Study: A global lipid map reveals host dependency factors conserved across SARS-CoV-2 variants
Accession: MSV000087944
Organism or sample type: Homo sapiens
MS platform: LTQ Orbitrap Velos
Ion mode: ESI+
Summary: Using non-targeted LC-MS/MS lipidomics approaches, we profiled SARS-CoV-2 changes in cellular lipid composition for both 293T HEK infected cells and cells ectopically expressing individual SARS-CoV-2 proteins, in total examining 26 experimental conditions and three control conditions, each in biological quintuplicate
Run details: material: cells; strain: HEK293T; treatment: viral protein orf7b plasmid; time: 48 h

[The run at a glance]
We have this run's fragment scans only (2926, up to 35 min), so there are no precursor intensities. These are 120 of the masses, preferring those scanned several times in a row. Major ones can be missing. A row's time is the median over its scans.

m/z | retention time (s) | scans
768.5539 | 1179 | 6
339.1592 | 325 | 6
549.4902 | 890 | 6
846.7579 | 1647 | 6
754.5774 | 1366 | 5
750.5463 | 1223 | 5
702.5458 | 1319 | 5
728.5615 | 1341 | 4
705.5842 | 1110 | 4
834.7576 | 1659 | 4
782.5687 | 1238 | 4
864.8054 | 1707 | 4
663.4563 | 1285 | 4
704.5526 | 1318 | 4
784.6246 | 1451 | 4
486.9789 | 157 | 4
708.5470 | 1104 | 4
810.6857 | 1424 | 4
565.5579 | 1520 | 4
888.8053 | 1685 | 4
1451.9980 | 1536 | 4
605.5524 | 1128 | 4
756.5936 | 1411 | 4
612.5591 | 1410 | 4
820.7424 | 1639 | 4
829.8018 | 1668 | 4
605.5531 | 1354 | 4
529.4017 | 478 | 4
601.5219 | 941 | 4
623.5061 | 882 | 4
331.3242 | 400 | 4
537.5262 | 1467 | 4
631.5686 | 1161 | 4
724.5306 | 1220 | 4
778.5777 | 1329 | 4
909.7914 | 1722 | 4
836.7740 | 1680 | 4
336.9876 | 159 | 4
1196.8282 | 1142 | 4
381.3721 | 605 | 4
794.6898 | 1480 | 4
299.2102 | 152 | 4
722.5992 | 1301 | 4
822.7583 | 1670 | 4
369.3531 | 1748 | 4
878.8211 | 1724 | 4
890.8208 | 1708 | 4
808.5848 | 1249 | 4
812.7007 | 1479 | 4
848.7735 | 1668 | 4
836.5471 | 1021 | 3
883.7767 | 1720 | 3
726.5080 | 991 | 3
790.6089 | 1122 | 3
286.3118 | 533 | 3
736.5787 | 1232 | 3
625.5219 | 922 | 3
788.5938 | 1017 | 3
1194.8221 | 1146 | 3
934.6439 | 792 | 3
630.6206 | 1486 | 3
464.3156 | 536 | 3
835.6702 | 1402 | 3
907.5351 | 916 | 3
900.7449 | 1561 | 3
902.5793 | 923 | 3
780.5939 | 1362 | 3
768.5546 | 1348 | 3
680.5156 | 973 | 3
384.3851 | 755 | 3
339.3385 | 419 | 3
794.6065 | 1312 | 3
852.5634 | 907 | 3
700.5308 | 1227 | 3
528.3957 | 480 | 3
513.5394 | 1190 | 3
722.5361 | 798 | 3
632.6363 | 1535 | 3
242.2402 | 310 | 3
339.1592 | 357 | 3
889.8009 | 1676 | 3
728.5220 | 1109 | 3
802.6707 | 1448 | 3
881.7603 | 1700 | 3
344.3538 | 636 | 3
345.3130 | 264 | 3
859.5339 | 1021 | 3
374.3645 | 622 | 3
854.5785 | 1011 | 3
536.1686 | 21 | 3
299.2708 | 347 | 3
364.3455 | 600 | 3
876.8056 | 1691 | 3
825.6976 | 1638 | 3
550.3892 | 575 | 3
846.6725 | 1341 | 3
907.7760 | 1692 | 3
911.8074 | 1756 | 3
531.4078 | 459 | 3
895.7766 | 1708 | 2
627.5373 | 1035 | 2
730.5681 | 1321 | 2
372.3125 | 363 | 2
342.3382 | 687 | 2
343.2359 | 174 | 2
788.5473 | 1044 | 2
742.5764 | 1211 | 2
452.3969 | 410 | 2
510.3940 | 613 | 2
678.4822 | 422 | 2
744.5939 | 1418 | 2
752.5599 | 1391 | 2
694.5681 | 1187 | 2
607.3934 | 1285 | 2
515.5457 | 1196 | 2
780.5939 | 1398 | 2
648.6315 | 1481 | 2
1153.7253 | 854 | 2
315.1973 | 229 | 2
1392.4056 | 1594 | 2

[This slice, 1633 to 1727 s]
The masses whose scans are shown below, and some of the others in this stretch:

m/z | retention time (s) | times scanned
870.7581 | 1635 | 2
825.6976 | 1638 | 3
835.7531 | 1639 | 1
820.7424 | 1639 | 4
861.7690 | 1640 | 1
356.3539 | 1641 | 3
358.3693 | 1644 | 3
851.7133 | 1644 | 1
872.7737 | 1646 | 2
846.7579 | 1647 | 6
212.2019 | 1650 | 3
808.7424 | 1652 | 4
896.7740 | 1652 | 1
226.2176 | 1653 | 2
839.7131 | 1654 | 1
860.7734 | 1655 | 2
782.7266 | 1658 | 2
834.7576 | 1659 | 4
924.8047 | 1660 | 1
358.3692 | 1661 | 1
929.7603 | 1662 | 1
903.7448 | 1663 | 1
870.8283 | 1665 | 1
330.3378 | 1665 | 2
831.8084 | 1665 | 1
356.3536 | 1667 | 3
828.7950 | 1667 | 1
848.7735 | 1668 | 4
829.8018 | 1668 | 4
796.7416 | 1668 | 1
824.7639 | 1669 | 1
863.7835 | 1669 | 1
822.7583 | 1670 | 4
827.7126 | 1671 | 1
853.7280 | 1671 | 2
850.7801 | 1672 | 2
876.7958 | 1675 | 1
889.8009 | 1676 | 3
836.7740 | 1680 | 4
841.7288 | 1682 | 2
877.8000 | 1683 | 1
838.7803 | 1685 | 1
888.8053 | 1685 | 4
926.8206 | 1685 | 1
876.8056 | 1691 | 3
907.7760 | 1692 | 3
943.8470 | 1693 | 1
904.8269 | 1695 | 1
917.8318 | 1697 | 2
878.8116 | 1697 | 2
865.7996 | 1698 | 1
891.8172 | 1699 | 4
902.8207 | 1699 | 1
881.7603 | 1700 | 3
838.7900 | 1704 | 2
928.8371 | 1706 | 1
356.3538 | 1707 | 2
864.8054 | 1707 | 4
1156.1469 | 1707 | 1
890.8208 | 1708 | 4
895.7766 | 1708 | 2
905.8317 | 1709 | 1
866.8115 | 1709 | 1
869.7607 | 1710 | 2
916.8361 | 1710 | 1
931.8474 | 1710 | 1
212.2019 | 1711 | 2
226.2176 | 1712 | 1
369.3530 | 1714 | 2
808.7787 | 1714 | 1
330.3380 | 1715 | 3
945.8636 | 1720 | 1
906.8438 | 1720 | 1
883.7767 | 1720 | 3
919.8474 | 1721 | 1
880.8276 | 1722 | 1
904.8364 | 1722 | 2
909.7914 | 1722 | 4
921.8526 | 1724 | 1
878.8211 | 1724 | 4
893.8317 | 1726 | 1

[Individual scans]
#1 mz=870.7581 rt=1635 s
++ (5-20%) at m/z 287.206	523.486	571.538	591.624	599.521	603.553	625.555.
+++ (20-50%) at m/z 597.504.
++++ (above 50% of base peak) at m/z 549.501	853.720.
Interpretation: Best ion formula, uncertain: C55H100NO6+.

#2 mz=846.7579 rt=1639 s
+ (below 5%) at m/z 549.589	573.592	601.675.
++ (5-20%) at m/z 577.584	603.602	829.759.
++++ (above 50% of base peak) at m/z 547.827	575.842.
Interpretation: Best ion formula, uncertain: C53H100NO6+. This scan alone may not settle the call. Some main peaks are unassigned, so the spectrum may be mixed.

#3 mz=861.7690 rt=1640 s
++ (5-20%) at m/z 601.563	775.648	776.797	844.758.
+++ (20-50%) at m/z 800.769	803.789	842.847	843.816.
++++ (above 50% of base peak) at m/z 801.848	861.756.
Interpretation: Best ion formula, uncertain: C53H101N2O6+. Another ion of the same compound would help confirm this.

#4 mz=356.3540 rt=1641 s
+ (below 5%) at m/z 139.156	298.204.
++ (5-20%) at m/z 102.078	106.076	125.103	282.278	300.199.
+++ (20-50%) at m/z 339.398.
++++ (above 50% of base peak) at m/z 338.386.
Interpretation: Best ion formula, uncertain: C22H46NO2+. Some main peaks are unassigned, so the spectrum may be mixed.

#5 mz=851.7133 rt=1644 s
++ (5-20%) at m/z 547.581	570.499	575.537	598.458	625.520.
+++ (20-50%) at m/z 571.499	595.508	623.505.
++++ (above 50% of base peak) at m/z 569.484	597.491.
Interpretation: C53H96NaO6+; most likely C53H96O6 as [M+Na]+. No structure assigned. Likely class: Glycerolipids. This scan alone may not settle the call.
Peaks:
623.505 = C39H68NaO4+
598.458 = C36H63NaO5+•
597.491 = C39H65O4+
595.508 = C38H68NaO3+

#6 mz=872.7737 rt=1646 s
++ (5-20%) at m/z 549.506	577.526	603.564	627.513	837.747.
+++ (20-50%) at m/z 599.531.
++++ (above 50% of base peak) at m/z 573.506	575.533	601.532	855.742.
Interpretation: Best ion formula, uncertain: C55H102NO6+.

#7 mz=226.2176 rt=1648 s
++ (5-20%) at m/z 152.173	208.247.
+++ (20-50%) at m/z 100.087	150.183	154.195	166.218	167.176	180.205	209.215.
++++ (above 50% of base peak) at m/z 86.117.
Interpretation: Best ion formula, uncertain: C14H28NO+. This scan alone may not settle the call. Some main peaks are unassigned, so the spectrum may be mixed.

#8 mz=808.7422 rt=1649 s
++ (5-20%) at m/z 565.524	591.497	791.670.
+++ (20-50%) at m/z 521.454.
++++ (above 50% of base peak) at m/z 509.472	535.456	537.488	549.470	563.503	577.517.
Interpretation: The ion is C50H98NO6+.

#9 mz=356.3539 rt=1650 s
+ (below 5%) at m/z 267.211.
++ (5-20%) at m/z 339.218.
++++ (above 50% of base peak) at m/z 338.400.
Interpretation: The ion is C22H46NO2+. Some main peaks are unassigned, so the spectrum may be mixed.

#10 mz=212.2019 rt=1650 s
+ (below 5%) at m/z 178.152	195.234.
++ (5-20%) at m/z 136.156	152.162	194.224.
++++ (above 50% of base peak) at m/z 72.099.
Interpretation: Best ion formula, uncertain: C13H26NO+. Some main peaks are unassigned, so the spectrum may be mixed.

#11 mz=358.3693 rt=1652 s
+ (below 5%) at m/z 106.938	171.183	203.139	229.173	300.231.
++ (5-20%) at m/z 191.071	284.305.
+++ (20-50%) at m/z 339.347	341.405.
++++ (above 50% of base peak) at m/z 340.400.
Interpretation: Best ion formula, uncertain: C22H48NO2+.

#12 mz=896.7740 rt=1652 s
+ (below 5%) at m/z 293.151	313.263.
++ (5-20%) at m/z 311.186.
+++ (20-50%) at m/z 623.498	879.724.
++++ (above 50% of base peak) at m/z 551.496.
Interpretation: Best ion formula, uncertain: C57H102NO6+. This scan alone may not settle the call.

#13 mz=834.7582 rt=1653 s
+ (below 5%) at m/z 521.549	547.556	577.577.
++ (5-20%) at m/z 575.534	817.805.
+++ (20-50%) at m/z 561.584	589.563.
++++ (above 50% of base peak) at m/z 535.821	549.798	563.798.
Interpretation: Best ion formula, uncertain: C52H100NO6+. Some main peaks are unassigned, so the spectrum may be mixed.

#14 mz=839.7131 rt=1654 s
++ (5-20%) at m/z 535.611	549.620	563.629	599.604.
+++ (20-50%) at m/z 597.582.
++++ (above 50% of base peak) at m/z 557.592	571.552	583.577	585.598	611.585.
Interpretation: The ion is C52H96NaO6+. Another ion of the same compound would help confirm this.

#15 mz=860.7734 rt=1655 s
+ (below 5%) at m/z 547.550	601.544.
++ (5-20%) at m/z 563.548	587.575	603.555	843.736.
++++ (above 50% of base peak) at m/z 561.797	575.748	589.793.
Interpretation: Best ion formula, uncertain: C54H102NO6+. Some main peaks are unassigned, so the spectrum may be mixed.

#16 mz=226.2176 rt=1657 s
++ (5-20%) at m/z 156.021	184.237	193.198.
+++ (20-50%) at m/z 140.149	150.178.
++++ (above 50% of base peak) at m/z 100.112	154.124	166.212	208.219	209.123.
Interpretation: Best ion formula, uncertain: C14H28NO+. Some main peaks are unassigned, so the spectrum may be mixed.

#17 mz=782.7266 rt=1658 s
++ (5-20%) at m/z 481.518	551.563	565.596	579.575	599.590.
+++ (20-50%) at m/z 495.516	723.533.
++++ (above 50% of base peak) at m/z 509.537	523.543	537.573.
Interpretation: Best ion formula, uncertain: C48H96NO6+.

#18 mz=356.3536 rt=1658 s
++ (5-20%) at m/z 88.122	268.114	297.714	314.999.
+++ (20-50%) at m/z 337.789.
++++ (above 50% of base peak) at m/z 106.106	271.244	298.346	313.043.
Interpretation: The ion is C22H46NO2+. Some main peaks are unassigned, so the spectrum may be mixed.

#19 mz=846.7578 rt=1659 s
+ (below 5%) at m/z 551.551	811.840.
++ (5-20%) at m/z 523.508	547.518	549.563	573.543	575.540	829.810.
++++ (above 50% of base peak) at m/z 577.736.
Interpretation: This mass peaks at the same time as that of scan 5, and the two masses fit one molecule, C53H96O6, as [M+Na]+ there and [M+NH4]+ here. The ion is then C53H100NO6+.

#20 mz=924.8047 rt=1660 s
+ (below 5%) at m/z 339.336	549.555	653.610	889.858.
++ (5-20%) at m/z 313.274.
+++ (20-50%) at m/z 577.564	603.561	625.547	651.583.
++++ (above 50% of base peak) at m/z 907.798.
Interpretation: Best ion formula, uncertain: C59H106NO6+.

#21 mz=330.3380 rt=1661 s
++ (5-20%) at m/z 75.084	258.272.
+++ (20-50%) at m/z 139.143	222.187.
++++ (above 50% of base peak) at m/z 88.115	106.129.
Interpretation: Best ion formula, uncertain: C20H44NO2+. Some main peaks are unassigned, so the spectrum may be mixed.

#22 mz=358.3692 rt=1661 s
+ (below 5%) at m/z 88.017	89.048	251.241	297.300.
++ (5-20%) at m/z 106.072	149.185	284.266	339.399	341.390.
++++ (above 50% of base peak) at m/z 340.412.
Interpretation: Best ion formula, uncertain: C22H48NO2+.

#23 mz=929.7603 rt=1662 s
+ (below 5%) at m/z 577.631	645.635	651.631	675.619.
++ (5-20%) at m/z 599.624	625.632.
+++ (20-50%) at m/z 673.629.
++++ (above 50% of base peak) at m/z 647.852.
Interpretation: The ion is C59H102NaO6+. This scan alone may not settle the call.

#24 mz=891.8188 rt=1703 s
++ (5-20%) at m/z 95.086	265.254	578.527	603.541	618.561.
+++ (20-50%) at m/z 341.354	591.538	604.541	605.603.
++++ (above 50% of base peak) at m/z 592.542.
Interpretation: Small ions: 95.086 C7H11+. No formula scored well. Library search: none.

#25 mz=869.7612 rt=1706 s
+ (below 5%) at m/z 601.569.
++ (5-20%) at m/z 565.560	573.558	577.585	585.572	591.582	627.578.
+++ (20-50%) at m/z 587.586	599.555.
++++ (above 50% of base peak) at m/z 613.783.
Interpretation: Best ion formula, uncertain: C56H101O6+. This scan alone may not settle the call. Some main peaks are unassigned, so the spectrum may be mixed.

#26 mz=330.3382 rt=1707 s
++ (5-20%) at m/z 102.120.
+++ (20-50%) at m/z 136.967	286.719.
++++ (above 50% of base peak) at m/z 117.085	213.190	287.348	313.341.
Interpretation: Best ion formula, uncertain: C20H44NO2+. Some main peaks are unassigned, so the spectrum may be mixed.

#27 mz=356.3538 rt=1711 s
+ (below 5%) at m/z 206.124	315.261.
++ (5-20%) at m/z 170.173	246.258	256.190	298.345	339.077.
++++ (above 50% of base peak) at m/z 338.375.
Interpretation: The ion is C22H46NO2+. Some main peaks are unassigned, so the spectrum may be mixed.

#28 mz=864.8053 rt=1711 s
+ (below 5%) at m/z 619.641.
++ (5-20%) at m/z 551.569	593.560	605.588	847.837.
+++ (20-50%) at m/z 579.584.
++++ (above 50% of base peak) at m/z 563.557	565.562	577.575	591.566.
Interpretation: Best ion formula, uncertain: C54H106NO6+. This scan alone may not settle the call.

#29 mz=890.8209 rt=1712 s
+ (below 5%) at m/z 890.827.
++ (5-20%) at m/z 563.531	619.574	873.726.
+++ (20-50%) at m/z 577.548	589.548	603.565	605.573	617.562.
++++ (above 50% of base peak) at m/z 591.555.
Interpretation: Best ion formula, uncertain: C56H108NO6+.

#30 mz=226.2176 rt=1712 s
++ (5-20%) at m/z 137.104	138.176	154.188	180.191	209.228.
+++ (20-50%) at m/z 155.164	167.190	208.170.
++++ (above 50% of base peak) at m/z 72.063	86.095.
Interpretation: Best ion formula, uncertain: C14H28NO+. This scan alone may not settle the call. Some main peaks are unassigned, so the spectrum may be mixed.

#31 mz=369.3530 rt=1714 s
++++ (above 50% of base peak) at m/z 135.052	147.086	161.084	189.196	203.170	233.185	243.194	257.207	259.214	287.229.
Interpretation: The ion is C27H45+. This scan alone may not settle the call. Some main peaks are unassigned, so the spectrum may be mixed.

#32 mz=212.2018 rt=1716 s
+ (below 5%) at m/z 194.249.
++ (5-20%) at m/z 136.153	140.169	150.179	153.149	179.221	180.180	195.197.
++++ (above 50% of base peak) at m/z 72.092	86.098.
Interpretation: Best ion formula, uncertain: C13H26NO+. This scan alone may not settle the call. Some main peaks are unassigned, so the spectrum may be mixed.

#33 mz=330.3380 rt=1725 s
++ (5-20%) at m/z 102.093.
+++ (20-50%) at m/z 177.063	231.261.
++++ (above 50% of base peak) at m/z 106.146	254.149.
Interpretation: The ion is C20H44NO2+. Some main peaks are unassigned, so the spectrum may be mixed.

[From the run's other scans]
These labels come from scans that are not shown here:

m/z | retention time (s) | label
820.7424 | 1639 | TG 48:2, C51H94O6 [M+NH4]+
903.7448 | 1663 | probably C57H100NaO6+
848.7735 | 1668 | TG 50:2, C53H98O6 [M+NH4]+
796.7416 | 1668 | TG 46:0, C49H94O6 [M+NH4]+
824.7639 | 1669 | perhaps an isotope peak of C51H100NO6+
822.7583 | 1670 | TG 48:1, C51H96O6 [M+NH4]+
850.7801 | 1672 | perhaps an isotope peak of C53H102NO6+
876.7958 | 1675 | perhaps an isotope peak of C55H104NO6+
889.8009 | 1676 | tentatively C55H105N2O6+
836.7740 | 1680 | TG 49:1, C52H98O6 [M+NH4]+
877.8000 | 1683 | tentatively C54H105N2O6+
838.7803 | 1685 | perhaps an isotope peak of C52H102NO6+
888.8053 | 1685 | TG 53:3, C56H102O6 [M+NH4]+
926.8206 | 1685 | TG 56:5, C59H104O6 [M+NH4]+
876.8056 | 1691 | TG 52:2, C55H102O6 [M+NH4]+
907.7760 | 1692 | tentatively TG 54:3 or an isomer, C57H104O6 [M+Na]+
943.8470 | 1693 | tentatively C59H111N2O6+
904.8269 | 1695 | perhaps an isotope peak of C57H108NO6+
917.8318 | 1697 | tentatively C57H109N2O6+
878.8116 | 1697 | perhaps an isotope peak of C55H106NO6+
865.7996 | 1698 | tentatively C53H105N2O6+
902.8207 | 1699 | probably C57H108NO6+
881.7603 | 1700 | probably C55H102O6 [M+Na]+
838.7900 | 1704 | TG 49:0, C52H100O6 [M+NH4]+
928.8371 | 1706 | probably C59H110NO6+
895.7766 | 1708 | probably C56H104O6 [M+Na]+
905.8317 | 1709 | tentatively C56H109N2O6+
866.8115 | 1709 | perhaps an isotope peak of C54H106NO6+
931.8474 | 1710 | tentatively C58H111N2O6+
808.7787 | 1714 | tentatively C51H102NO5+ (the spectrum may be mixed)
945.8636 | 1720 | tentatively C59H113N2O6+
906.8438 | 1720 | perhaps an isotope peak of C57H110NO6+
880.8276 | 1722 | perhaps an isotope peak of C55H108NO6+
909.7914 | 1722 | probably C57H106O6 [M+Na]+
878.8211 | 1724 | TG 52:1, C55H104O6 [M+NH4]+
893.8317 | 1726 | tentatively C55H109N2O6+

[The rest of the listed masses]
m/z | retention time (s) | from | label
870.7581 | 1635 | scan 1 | tentatively C55H100NO6+
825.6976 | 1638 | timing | probably [M+Na]+ of the molecule that gives 820.7424 (TG 48:2)
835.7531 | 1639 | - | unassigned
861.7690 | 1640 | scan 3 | tentatively C53H101N2O6+
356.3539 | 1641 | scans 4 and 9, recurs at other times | tentatively C22H46NO2+ (the spectrum may be mixed) (perhaps background, or a peak's tail)
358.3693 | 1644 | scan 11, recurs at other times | tentatively C22H48NO2+ (perhaps background, or a peak's tail)
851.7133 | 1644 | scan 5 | probably C53H96O6 [M+Na]+
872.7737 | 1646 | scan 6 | tentatively C55H102NO6+
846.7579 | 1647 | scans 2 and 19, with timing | probably [M+NH4]+ of the molecule that gives 851.7133 (C53H96O6)
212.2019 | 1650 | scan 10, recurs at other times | tentatively C13H26NO+ (the spectrum may be mixed) (perhaps background, or a peak's tail)
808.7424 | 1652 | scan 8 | probably C50H98NO6+
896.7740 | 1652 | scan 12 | tentatively C57H102NO6+
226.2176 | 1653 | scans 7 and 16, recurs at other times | tentatively C14H28NO+ (the spectrum may be mixed) (perhaps background, or a peak's tail)
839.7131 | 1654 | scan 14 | probably C52H96NaO6+
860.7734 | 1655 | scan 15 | tentatively C54H102NO6+ (the spectrum may be mixed)
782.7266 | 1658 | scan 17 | tentatively C48H96NO6+
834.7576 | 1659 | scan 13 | tentatively C52H100NO6+ (the spectrum may be mixed)
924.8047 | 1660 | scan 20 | tentatively C59H106NO6+
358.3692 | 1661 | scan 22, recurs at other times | tentatively C22H48NO2+ (perhaps background, or a peak's tail)
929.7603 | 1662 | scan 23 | probably C59H102NaO6+
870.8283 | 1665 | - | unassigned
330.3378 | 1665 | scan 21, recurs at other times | tentatively C20H44NO2+ (the spectrum may be mixed) (perhaps background, or a peak's tail)
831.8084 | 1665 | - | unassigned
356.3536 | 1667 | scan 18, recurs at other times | probably C22H46NO2+ (the spectrum may be mixed) (perhaps background, or a peak's tail)
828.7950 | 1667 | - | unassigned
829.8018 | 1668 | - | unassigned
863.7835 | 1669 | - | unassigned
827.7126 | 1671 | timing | probably [M+Na]+ of the molecule that gives 822.7583 (TG 48:1)
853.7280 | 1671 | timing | probably [M+Na]+ of the molecule that gives 848.7735 (TG 50:2)
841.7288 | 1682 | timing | probably [M+Na]+ of the molecule that gives 836.7740 (TG 49:1)
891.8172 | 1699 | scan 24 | unassigned
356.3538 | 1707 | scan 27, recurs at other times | probably C22H46NO2+ (the spectrum may be mixed) (perhaps background, or a peak's tail)
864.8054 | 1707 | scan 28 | tentatively C54H106NO6+
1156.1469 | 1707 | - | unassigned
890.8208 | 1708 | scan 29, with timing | probably [M+NH4]+ of the molecule that gives 895.7766 (C56H104O6)
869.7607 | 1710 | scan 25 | tentatively C56H101O6+ (the spectrum may be mixed)
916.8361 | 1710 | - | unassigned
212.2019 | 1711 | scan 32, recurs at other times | tentatively C13H26NO+ (the spectrum may be mixed) (perhaps background, or a peak's tail)
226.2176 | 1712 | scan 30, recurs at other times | tentatively C14H28NO+ (the spectrum may be mixed) (perhaps background, or a peak's tail)
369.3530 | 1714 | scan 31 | probably C27H45+ (the spectrum may be mixed)
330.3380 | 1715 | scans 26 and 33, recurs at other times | tentatively C20H44NO2+ (the spectrum may be mixed) (perhaps background, or a peak's tail)
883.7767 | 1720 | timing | probably [M+Na]+ of the molecule that gives 878.8211 (TG 52:1)
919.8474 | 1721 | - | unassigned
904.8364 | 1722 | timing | probably [M+NH4]+ of the molecule that gives 909.7914 (C57H106O6)
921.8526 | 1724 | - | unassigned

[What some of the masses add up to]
- At 1639 s, 2 masses probably come from one molecule, TG 48:2 (C51H94O6): 820.7424 [M+NH4]+ and 825.6976 [M+Na]+.
- At 1644 s, 2 masses probably come from one molecule, C53H96O6: 851.7133 [M+Na]+ and 846.7579 [M+NH4]+.
- At 1668 s, 2 masses probably come from one molecule, TG 50:2 (C53H98O6): 848.7735 [M+NH4]+ and 853.7280 [M+Na]+.
- At 1670 s, 2 masses probably come from one molecule, TG 48:1 (C51H96O6): 822.7583 [M+NH4]+ and 827.7126 [M+Na]+.
- At 1680 s, 2 masses probably come from one molecule, TG 49:1 (C52H98O6): 836.7740 [M+NH4]+ and 841.7288 [M+Na]+.
- At 1708 s, 2 masses probably come from one molecule, C56H104O6: 895.7766 [M+Na]+ and 890.8208 [M+NH4]+.
- At 1722 s, 2 masses probably come from one molecule, C57H106O6: 909.7914 [M+Na]+ and 904.8364 [M+NH4]+.
- At 1724 s, 2 masses probably come from one molecule, TG 52:1 (C55H104O6): 878.8211 [M+NH4]+ and 883.7767 [M+Na]+.